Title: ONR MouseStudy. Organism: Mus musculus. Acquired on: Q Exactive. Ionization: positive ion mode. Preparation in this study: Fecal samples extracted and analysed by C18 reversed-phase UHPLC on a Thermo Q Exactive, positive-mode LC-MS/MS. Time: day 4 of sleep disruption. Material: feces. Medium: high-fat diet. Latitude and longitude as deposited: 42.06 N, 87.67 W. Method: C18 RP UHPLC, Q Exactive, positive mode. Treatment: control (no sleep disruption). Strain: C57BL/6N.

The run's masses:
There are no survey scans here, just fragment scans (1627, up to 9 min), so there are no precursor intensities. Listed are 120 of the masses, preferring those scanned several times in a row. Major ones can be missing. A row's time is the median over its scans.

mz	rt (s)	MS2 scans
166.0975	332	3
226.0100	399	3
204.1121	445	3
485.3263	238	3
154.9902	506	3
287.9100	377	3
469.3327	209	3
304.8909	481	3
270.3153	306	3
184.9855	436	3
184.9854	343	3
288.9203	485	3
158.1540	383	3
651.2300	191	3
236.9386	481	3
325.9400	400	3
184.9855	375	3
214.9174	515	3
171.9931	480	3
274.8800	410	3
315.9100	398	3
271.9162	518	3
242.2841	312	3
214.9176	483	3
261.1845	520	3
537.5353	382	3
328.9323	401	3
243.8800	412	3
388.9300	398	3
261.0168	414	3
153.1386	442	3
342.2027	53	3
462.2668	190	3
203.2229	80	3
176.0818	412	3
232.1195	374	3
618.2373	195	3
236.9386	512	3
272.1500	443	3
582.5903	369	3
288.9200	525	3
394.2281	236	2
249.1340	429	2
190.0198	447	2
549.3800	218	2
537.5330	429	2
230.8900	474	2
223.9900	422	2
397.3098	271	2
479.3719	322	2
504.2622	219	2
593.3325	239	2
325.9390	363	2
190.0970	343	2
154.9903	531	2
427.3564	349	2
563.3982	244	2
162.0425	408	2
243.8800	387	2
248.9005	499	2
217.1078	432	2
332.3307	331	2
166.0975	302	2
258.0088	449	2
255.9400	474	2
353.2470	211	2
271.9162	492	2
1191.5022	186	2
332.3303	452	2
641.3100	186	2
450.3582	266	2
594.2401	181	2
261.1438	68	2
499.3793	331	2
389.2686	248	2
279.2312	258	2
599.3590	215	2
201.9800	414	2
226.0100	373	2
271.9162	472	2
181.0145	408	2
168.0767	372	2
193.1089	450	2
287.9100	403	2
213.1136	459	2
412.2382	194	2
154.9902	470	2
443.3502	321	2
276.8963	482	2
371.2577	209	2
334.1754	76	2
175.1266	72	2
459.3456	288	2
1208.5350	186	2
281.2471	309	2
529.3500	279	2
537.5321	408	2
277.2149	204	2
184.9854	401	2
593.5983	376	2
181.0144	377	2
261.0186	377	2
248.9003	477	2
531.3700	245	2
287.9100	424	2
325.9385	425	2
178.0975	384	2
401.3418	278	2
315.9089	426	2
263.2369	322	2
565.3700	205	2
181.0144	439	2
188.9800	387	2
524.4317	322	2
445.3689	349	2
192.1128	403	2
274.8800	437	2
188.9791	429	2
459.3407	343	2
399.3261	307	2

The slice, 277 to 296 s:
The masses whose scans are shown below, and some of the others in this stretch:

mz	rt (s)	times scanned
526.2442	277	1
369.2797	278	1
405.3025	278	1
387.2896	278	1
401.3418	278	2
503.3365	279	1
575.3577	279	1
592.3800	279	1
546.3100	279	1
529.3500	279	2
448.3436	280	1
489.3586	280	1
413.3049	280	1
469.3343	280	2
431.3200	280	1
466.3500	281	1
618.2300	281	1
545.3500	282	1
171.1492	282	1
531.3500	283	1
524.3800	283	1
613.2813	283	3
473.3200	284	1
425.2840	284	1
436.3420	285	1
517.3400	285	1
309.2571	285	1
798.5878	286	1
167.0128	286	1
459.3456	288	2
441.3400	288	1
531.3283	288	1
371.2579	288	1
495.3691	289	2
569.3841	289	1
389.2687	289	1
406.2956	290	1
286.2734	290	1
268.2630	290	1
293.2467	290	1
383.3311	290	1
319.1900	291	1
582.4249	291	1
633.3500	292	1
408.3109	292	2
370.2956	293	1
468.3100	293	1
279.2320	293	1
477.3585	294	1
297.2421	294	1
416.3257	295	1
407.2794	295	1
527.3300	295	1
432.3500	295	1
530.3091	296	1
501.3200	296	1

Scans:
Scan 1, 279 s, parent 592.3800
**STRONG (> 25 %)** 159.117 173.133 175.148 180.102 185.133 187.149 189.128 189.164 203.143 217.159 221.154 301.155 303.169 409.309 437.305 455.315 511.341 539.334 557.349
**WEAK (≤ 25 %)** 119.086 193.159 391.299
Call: The ion is C33H54NO8+.
Fragment ions: 119.086 C9H11+; 159.117 C12H15+; 173.133 C13H17+; 175.148 C13H19+; 180.102 C10H14NO2+; 185.133 C14H17+; 187.149 C14H19+; 189.128 C13H17O+; 189.164 C14H21+; 193.159 C13H21O+; 203.143 C14H19O+; 217.159 C15H21O+; 221.154 C14H21O2+; 409.309 C28H41O2+; 455.315 C29H43O4+; 511.341 C32H47O5+; 539.334 C33H47O6+ (2 H2O + NH3 lost); 557.349 C33H49O7+ (H2O + NH3 lost)

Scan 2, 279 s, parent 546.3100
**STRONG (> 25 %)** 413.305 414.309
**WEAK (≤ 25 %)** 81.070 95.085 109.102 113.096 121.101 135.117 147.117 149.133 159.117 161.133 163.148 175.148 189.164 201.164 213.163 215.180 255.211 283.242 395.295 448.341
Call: Small ions: 163.148 C12H19+, 161.133 C12H17+, 159.117 C12H15+, 149.133 C11H17+, 147.117 C11H15+, 135.117 C10H15+, 121.101 C9H13+, 109.102 C8H13+, 95.085 C7H11+, 81.070 C6H9+. Formula: undetermined. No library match.

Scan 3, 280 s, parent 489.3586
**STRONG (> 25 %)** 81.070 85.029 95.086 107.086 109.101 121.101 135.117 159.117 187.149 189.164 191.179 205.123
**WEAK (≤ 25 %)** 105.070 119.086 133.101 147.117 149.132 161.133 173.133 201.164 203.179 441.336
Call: C30H49O5+; most likely C30H48O5 as [M+H]+. No structure assigned.
Fragment ions: 81.070 C6H9+; 85.029 C4H5O2+; 95.086 C7H11+; 105.070 C8H9+; 107.086 C8H11+; 109.101 C8H13+; 119.086 C9H11+; 121.101 C9H13+; 133.101 C10H13+; 135.117 C10H15+; 147.117 C11H15+; 149.132 C11H17+; 159.117 C12H15+; 161.133 C12H17+; 173.133 C13H17+; 187.149 C14H19+; 189.164 C14H21+; 191.179 C14H23+; 201.164 C15H21+; 203.179 C15H23+; 205.123 C13H17O2+; 441.336 C29H45O3+ (CH4O2 lost)

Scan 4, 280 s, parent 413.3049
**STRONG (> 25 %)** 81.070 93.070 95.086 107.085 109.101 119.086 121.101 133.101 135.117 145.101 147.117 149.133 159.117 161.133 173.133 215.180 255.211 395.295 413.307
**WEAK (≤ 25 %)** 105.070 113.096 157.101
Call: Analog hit: Latimerol | CC(CCCC(CO)CO)C1CCC2C3C(O)CC4CC(O)CCC4(C)C3CC(O)C12C | [M+H-2H2O]+ | delta -4.0313 | -H4. Ion formula C27H41O3+. The formula is firmer than the structure.
Fragment ions: 95.086 C7H11+; 105.070 C8H9+; 107.085 C8H11+; 109.101 C8H13+; 119.086 C9H11+; 121.101 C9H13+; 133.101 C10H13+; 135.117 C10H15+; 145.101 C11H13+; 147.117 C11H15+; 149.133 C11H17+; 157.101 C12H13+; 159.117 C12H15+; 161.133 C12H17+; 173.133 C13H17+; 215.180 C16H23+; 255.211 C19H27+; 395.295 C27H39O2+ (H2O lost); 413.307 C27H41O3+ (precursor)

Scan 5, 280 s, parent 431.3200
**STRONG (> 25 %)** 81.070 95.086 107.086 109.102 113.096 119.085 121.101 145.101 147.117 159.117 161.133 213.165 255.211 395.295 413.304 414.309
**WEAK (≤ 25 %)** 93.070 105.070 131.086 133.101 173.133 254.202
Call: Small ions: 173.133 C13H17+, 161.133 C12H17+, 159.117 C12H15+, 147.117 C11H15+, 145.101 C11H13+, 133.101 C10H13+, 131.086 C10H11+, 121.101 C9H13+, 119.085 C9H11+, 109.102 C8H13+, 107.086 C8H11+, 105.070 C8H9+, 95.086 C7H11+, 93.070 C7H9+, 81.070 C6H9+. Formula: undetermined. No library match.

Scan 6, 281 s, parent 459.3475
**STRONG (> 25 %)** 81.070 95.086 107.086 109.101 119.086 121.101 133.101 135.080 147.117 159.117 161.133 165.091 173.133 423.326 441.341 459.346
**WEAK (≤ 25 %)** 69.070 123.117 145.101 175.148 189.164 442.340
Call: C29H47O4+; most likely C29H46O4 as [M+H]+. No structure assigned.
Fragment ions: 69.070 C5H9+; 81.070 C6H9+; 95.086 C7H11+; 107.086 C8H11+; 109.101 C8H13+; 119.086 C9H11+; 121.101 C9H13+; 123.117 C9H15+; 133.101 C10H13+; 135.080 C9H11O+; 145.101 C11H13+; 147.117 C11H15+; 159.117 C12H15+; 161.133 C12H17+; 165.091 C10H13O2+; 173.133 C13H17+; 175.148 C13H19+; 189.164 C14H21+; 423.326 C29H43O2+ (2 H2O lost); 459.346 C29H47O4+ (precursor)

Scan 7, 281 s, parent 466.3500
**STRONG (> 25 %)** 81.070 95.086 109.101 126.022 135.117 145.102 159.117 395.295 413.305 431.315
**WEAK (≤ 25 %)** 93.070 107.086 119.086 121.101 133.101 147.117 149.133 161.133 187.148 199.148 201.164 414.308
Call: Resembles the [M+NH4]+ spectrum of 12-Ketolithocholic acid (CC(CCC(=O)O)C1CCC2C3CCC4CC(O)CCC4(C)C3CC(=O)C12C, m/z 408.3108); the precursor differs by +C3H6O. Ion C27H48NO5+, neutral C27H44O5. Treat the relationship as a lead only.
Fragment ions: 81.070 C6H9+; 93.070 C7H9+; 95.086 C7H11+; 107.086 C8H11+; 109.101 C8H13+; 119.086 C9H11+; 121.101 C9H13+; 133.101 C10H13+; 135.117 C10H15+; 145.102 C11H13+; 147.117 C11H15+; 149.133 C11H17+; 159.117 C12H15+; 161.133 C12H17+; 187.148 C14H19+; 199.148 C15H19+; 201.164 C15H21+; 395.295 C27H39O2+; 413.305 C27H41O3+ (2 H2O + NH3 lost); 431.315 C27H43O4+ (H2O + NH3 lost)

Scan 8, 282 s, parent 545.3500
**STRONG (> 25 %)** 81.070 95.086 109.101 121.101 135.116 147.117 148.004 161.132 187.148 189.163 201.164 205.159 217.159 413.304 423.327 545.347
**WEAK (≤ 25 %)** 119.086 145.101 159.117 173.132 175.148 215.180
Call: Formula candidates: C32H49O7+ 0.50. Top candidate: [M+H]+ of C32H48O7. Under C32H49O7+: peaks explained: 423.327 C29H43O2+, 413.304 C27H41O3+, 217.159 C15H21O+, 215.180 C16H23+, 205.159 C14H21O+, 201.164 C15H21+, 189.163 C14H21+, 187.148 C14H19+, 175.148 C13H19+, 173.132 C13H17+, 161.132 C12H17+, 159.117 C12H15+, 147.117 C11H15+, 145.101 C11H13+, 135.116 C10H15+, 121.101 C9H13+, 119.086 C9H11+, 109.101 C8H13+, 95.086 C7H11+, 81.070 C6H9+. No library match. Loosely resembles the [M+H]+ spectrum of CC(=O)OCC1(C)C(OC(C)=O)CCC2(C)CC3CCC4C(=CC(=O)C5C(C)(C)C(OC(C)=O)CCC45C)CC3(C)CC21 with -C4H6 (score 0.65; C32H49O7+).

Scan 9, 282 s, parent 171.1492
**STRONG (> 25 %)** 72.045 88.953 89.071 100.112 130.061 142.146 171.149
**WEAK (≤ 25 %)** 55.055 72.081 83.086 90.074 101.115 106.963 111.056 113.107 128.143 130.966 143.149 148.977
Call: C9H19N2O+; most likely C9H18N2O as [M+H]+. No structure assigned.
Structure candidates for C9H18N2O [M+H]+, most likely first: 2-amino-N-cyclohexylpropanamide, CC(N)C(=O)NC1CCCCC1 0.25; 1-Cyclohexyl-3-ethylurea, CCNC(=O)NC1CCCCC1 0.12; other 0.63
Fragment ions: 55.055 C4H7+; 72.045 C3H6NO+ (C6H13N lost); 72.081 C4H10N+ (C5H9NO lost); 83.086 C6H11+ (C3H8N2O lost); 89.071 C3H9N2O+ (C6H10 lost); 100.112 C6H14N+ (C3H5NO lost); 113.107 C6H13N2+ (C3H6O lost); 171.149 C9H19N2O+ (precursor)

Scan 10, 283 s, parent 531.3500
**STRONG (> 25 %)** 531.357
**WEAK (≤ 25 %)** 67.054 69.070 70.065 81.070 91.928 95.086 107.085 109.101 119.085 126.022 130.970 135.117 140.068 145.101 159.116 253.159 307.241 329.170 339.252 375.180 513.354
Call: Small ions: 145.101 C11H13+, 135.117 C10H15+, 119.085 C9H11+, 109.101 C8H13+, 107.085 C8H11+, 95.086 C7H11+, 81.070 C6H9+, 70.065 C4H8N+, 69.070 C5H9+, 67.054 C5H7+. Formula: undetermined. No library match.

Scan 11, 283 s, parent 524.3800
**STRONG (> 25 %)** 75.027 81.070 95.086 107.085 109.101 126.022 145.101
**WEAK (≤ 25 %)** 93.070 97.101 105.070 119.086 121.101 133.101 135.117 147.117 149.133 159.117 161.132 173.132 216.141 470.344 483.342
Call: Small ions: 161.132 C12H17+, 159.117 C12H15+, 149.133 C11H17+, 147.117 C11H15+, 145.101 C11H13+, 135.117 C10H15+, 133.101 C10H13+, 121.101 C9H13+, 119.086 C9H11+, 109.101 C8H13+, 107.085 C8H11+, 105.070 C8H9+, 97.101 C7H13+, 95.086 C7H11+, 93.070 C7H9+, 81.070 C6H9+. Formula candidates: C30H54NO4S+ 0.13. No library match.

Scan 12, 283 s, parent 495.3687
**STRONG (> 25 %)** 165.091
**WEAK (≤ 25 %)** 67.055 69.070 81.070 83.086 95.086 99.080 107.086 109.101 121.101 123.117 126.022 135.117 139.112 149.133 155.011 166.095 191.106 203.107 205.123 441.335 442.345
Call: C29H51O6+; most likely C29H50O6 as [M+H]+. No structure assigned.
Fragment ions: 67.055 C5H7+; 69.070 C5H9+; 81.070 C6H9+; 83.086 C6H11+; 95.086 C7H11+; 99.080 C6H11O+; 107.086 C8H11+; 109.101 C8H13+; 121.101 C9H13+; 123.117 C9H15+; 135.117 C10H15+; 139.112 C9H15O+; 149.133 C11H17+; 165.091 C10H13O2+; 191.106 C12H15O2+; 203.107 C13H15O2+; 205.123 C13H17O2+; 441.335 C29H45O3+ (3 H2O lost)

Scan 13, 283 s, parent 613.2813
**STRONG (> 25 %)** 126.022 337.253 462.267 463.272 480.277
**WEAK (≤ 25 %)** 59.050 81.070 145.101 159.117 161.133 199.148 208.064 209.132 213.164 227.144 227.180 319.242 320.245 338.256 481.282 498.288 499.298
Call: Tentatively 3-Sulfocholyltaurine, CC(CCC(=O)NCCS(=O)(=O)O)C1CCC2C3C(O)CC4CC(OS(=O)(=O)O)CCC4(C)C3CC(O)C12C or a related isomer (C26H45NO10S2, [M+NH4]+).
Structure candidates for C26H45NO10S2 [M+NH4]+, most likely first: 3-Sulfocholyltaurine, CC(CCC(=O)NCCS(=O)(=O)O)C1CCC2C3C(O)CC4CC(OS(=O)(=O)O)CCC4(C)C3CC(O)C12C 0.28; CC(CCC(=O)NCCS(=O)(=O)O)C1CCC2C3C(OS(=O)(=O)O)CC4CC(O)CCC4(C)C3CC(O)C12C 0.14; CC(CCC(=O)NCCS(=O)(=O)O)C1CCC2C3C(O)CC4CC(O)CCC4(C)C3CC(OS(=O)(=O)O)C12C (in silico) 0.03; other 0.55
Fragment ions: 59.050 C3H7O+; 81.070 C6H9+; 126.022 C2H8NO3S+; 145.101 C11H13+; 159.117 C12H15+; 161.133 C12H17+; 199.148 C15H19+; 208.064 C7H14NO4S+; 213.164 C16H21+; 227.144 C16H19O+; 227.180 C17H23+; 462.267 C22H40NO9+

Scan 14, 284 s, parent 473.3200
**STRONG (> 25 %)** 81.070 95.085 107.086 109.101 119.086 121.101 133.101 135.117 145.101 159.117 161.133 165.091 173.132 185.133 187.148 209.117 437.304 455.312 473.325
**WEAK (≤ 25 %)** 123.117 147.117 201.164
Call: Losses from the precursor: H2O to 455.312. Small ions: 173.132 C13H17+, 161.133 C12H17+, 159.117 C12H15+, 147.117 C11H15+, 145.101 C11H13+, 135.117 C10H15+, 133.101 C10H13+, 123.117 C9H15+, 121.101 C9H13+, 119.086 C9H11+, 109.101 C8H13+, 107.086 C8H11+, 95.085 C7H11+, 81.070 C6H9+. Formula candidates: C24H45N2O7+ 0.32. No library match.

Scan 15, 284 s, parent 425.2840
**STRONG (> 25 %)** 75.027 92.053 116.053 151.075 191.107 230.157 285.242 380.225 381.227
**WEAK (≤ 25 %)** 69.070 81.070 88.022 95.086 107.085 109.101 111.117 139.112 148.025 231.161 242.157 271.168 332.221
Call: Losses from the precursor: C2H7N to 380.225. Small ions: 111.117 C8H15+, 109.101 C8H13+, 107.085 C8H11+, 95.086 C7H11+, 81.070 C6H9+, 69.070 C5H9+. Formula candidates: C23H41N2O3S+ 0.15. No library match.

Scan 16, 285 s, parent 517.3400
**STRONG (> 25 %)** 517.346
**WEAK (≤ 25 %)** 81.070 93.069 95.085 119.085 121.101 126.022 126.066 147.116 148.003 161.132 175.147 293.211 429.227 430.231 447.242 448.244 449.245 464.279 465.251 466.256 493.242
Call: Small ions: 126.066 C5H8N3O+, 121.101 C9H13+, 119.085 C9H11+, 95.085 C7H11+, 93.069 C7H9+, 81.070 C6H9+. Formula: undetermined. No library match.

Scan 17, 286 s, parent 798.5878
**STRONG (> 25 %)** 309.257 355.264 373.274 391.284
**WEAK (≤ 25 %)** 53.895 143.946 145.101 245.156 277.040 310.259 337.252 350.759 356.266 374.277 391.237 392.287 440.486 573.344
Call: Likely 12-Ketolithocholic acid, CC(CCC(=O)O)C1CCC2C3CCC4CC(O)CCC4(C)C3CC(=O)C12C or a close isomer (C24H38O4, [2M+NH4]+). Another ion of the same compound would help confirm this.
Fragment ions: 145.101 C11H13+; 309.257 C23H33+; 337.252 C24H33O+; 355.264 C24H35O2+; 373.274 C24H37O3+; 391.284 C24H39O4+

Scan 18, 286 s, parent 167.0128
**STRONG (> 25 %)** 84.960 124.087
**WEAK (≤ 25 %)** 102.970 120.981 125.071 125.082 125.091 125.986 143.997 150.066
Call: Probably not a sample metabolite as such: calcium adduct ion, CaC5H7N2O2+.

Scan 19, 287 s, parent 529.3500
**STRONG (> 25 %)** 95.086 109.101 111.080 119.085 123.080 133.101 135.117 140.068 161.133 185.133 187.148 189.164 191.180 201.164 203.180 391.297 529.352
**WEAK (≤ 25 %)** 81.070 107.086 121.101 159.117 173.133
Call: Small ions: 173.133 C13H17+, 161.133 C12H17+, 159.117 C12H15+, 135.117 C10H15+, 133.101 C10H13+, 121.101 C9H13+, 119.085 C9H11+, 109.101 C8H13+, 107.086 C8H11+, 95.086 C7H11+, 81.070 C6H9+. Formula candidates: C27H49N2O8+ 0.21; C30H50NaO6+ 0.20. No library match.

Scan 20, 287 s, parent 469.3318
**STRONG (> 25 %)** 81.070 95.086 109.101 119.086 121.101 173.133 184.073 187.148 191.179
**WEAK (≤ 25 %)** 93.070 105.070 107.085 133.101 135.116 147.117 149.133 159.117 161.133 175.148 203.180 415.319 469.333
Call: Level 3: related to the [M+H-H2O]+ ion of 3-O-acetyl-11-hydroxy-beta-boswellic acid, CC(=O)OC1CCC2(C)C(CCC3(C)C2C(O)C=C2C4C(C)C(C)CCC4(C)CCC23C)C1(C)C(=O)O, with -C2H4 (-28.0313 Da). Ion formula C30H45O4+. The scaffold is a hypothesis.
Fragment ions: 81.070 C6H9+; 93.070 C7H9+; 95.086 C7H11+; 105.070 C8H9+; 107.085 C8H11+; 109.101 C8H13+; 119.086 C9H11+; 121.101 C9H13+; 133.101 C10H13+; 135.116 C10H15+; 147.117 C11H15+; 149.133 C11H17+; 159.117 C12H15+; 161.133 C12H17+; 173.133 C13H17+; 175.148 C13H19+; 187.148 C14H19+; 191.179 C14H23+; 203.180 C15H23+; 469.333 C30H45O4+ (precursor)

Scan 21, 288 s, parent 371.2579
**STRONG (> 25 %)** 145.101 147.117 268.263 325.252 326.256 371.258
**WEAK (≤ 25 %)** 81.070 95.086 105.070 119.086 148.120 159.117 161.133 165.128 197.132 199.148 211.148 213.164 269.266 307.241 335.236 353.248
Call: The ion is C24H35O3+. Class: Steroids and steroid derivatives. Possibly formed in the source.
Fragment ions: 81.070 C6H9+; 95.086 C7H11+; 105.070 C8H9+; 119.086 C9H11+; 145.101 C11H13+; 147.117 C11H15+; 159.117 C12H15+; 161.133 C12H17+; 165.128 C11H17O+; 197.132 C15H17+; 199.148 C15H19+; 211.148 C16H19+; 213.164 C16H21+; 307.241 C23H31+ (CH2O2 + H2O lost); 325.252 C23H33O+ (CH2O2 lost); 335.236 C24H31O+ (2 H2O lost); 353.248 C24H33O2+ (H2O lost); 371.258 C24H35O3+ (precursor)

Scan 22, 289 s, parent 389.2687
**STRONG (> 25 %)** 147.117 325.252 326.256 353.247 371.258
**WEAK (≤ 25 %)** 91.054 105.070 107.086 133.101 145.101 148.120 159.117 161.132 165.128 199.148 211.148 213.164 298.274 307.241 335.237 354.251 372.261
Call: The ion is C24H37O4+.
Fragment ions: 91.054 C7H7+; 105.070 C8H9+; 107.086 C8H11+; 133.101 C10H13+; 145.101 C11H13+; 147.117 C11H15+; 159.117 C12H15+; 161.132 C12H17+; 165.128 C11H17O+; 199.148 C15H19+; 211.148 C16H19+; 213.164 C16H21+; 307.241 C23H31+; 325.252 C23H33O+ (CH2O2 + H2O lost); 335.237 C24H31O+ (3 H2O lost); 353.247 C24H33O2+ (2 H2O lost); 371.258 C24H35O3+ (H2O lost)

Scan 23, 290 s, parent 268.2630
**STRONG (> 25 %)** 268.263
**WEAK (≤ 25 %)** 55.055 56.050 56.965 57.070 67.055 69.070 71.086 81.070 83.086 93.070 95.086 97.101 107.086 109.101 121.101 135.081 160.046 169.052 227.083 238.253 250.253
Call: The ion is C17H34NO+.
Fragment ions: 55.055 C4H7+; 56.050 C3H6N+; 57.070 C4H9+; 67.055 C5H7+; 69.070 C5H9+; 71.086 C5H11+; 81.070 C6H9+; 83.086 C6H11+; 93.070 C7H9+; 95.086 C7H11+; 97.101 C7H13+; 107.086 C8H11+; 109.101 C8H13+; 121.101 C9H13+; 238.253 C16H32N+ (CH2O lost); 250.253 C17H32N+ (H2O lost); 268.263 C17H34NO+ (precursor)

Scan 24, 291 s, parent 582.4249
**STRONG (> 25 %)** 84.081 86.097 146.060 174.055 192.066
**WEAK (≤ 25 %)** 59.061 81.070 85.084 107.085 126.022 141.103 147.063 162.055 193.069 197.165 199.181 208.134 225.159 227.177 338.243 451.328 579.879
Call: Best ion formula, uncertain: C30H56N5O6+. This scan alone may not settle the call.
Fragment ions: 59.061 C2H7N2+; 81.070 C6H9+; 84.081 C5H10N+; 86.097 C5H12N+; 146.060 C9H8NO+; 162.055 C9H8NO2+; 174.055 C10H8NO2+; 192.066 C10H10NO3+; 197.165 C11H21N2O+; 199.181 C11H23N2O+; 208.134 C12H18NO2+; 225.159 C12H21N2O2+; 227.177 C12H23N2O2+; 338.243 C18H32N3O3+; 451.328 C24H43N4O4+

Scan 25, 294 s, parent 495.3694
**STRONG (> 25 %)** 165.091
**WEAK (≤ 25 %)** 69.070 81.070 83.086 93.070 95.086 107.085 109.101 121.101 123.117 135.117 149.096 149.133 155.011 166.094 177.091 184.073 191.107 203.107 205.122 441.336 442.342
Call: C29H51O6+; most likely C29H50O6 as [M+H]+. No structure assigned.
Fragment ions: 69.070 C5H9+; 81.070 C6H9+; 83.086 C6H11+; 93.070 C7H9+; 95.086 C7H11+; 107.085 C8H11+; 109.101 C8H13+; 121.101 C9H13+; 123.117 C9H15+; 135.117 C10H15+; 149.096 C10H13O+; 149.133 C11H17+; 165.091 C10H13O2+; 177.091 C11H13O2+; 191.107 C12H15O2+; 203.107 C13H15O2+; 205.122 C13H17O2+; 441.336 C29H45O3+ (3 H2O lost)

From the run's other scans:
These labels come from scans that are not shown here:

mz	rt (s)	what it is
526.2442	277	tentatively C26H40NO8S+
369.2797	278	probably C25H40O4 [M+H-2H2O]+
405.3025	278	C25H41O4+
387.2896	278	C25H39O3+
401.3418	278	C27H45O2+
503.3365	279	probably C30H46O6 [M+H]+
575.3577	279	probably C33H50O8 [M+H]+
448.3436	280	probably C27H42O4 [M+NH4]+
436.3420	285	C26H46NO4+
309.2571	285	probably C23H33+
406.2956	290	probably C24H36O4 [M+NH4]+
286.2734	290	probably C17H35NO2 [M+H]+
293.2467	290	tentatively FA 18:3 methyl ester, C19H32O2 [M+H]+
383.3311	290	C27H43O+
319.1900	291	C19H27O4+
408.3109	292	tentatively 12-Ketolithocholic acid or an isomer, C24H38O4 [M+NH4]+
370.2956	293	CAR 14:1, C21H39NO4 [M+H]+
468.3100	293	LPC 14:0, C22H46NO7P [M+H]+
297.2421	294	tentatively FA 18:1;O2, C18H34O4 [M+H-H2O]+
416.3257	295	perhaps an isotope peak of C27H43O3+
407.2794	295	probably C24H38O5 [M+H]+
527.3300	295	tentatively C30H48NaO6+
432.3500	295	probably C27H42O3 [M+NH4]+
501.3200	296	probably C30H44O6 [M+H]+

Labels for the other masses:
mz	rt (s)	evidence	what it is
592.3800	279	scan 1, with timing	probably [M+NH4]+ of the molecule that gives 575.3577 (C33H50O8)
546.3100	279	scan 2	unknown
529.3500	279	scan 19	unknown
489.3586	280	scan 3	probably C30H48O5 [M+H]+
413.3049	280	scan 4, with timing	probably [M+H-2H2O]+ of the molecule that gives 466.3500 (C27H44O5)
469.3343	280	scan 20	C30H45O4+
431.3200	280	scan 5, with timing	probably [M+H]+ of the molecule that gives 448.3436 (C27H42O4)
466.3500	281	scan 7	probably C27H44O5 [M+NH4]+
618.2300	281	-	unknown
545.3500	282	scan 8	unknown
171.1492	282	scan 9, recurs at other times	probably C9H18N2O [M+H]+ (perhaps background, or a peak's tail)
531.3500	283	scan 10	unknown
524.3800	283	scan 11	unknown
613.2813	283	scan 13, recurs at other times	tentatively 3-Sulfocholyltaurine or an isomer, C26H45NO10S2 [M+NH4]+ (perhaps background, or a peak's tail)
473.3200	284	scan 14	unknown
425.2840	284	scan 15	unknown
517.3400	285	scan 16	unknown
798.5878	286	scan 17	likely 12-Ketolithocholic acid or an isomer, C24H38O4 [2M+NH4]+
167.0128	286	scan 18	probably a calcium adduct ion
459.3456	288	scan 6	probably C29H46O4 [M+H]+
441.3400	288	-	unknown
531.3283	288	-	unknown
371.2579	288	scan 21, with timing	probably [M+H-H2O]+ of the molecule that gives 406.2956 (C24H36O4)
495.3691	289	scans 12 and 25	probably C29H50O6 [M+H]+
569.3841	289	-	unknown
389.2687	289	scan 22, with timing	probably [M+H]+ of the molecule that gives 406.2956 (C24H36O4)
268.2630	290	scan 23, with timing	probably [M+H-H2O]+ of the molecule that gives 286.2734 (C17H35NO2)
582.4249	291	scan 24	tentatively C30H56N5O6+
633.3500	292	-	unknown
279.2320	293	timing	probably [M+H-2H2O]+ of the molecule that gives 297.2421 (tentatively FA 18:1;O2)
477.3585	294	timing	probably [M+H-H2O]+ of the molecule that gives 495.3691 (C29H50O6)
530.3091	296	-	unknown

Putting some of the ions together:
- At 279 s, 2 masses probably come from one molecule, C33H50O8: 575.3577 [M+H]+ and 592.3800 [M+NH4]+.
- At 280 s, 2 masses probably come from one molecule, C27H42O4: 448.3436 [M+NH4]+ and 431.3200 [M+H]+.
- At 281 s, 2 masses probably come from one molecule, C27H44O5: 466.3500 [M+NH4]+ and 413.3049 [M+H-2H2O]+.
- At 289 s, 2 masses probably come from one molecule, C29H50O6: 495.3691 [M+H]+ and 477.3585 [M+H-H2O]+.
- At 290 s, 3 masses probably come from one molecule, C24H36O4: 406.2956 [M+NH4]+, 389.2687 [M+H]+ and 371.2579 [M+H-H2O]+.
- At 290 s, 2 masses probably come from one molecule, C17H35NO2: 286.2734 [M+H]+ and 268.2630 [M+H-H2O]+.
- At 294 s, 2 masses probably come from one molecule, tentatively FA 18:1;O2 (C18H34O4): 297.2421 [M+H-H2O]+ and 279.2320 [M+H-2H2O]+.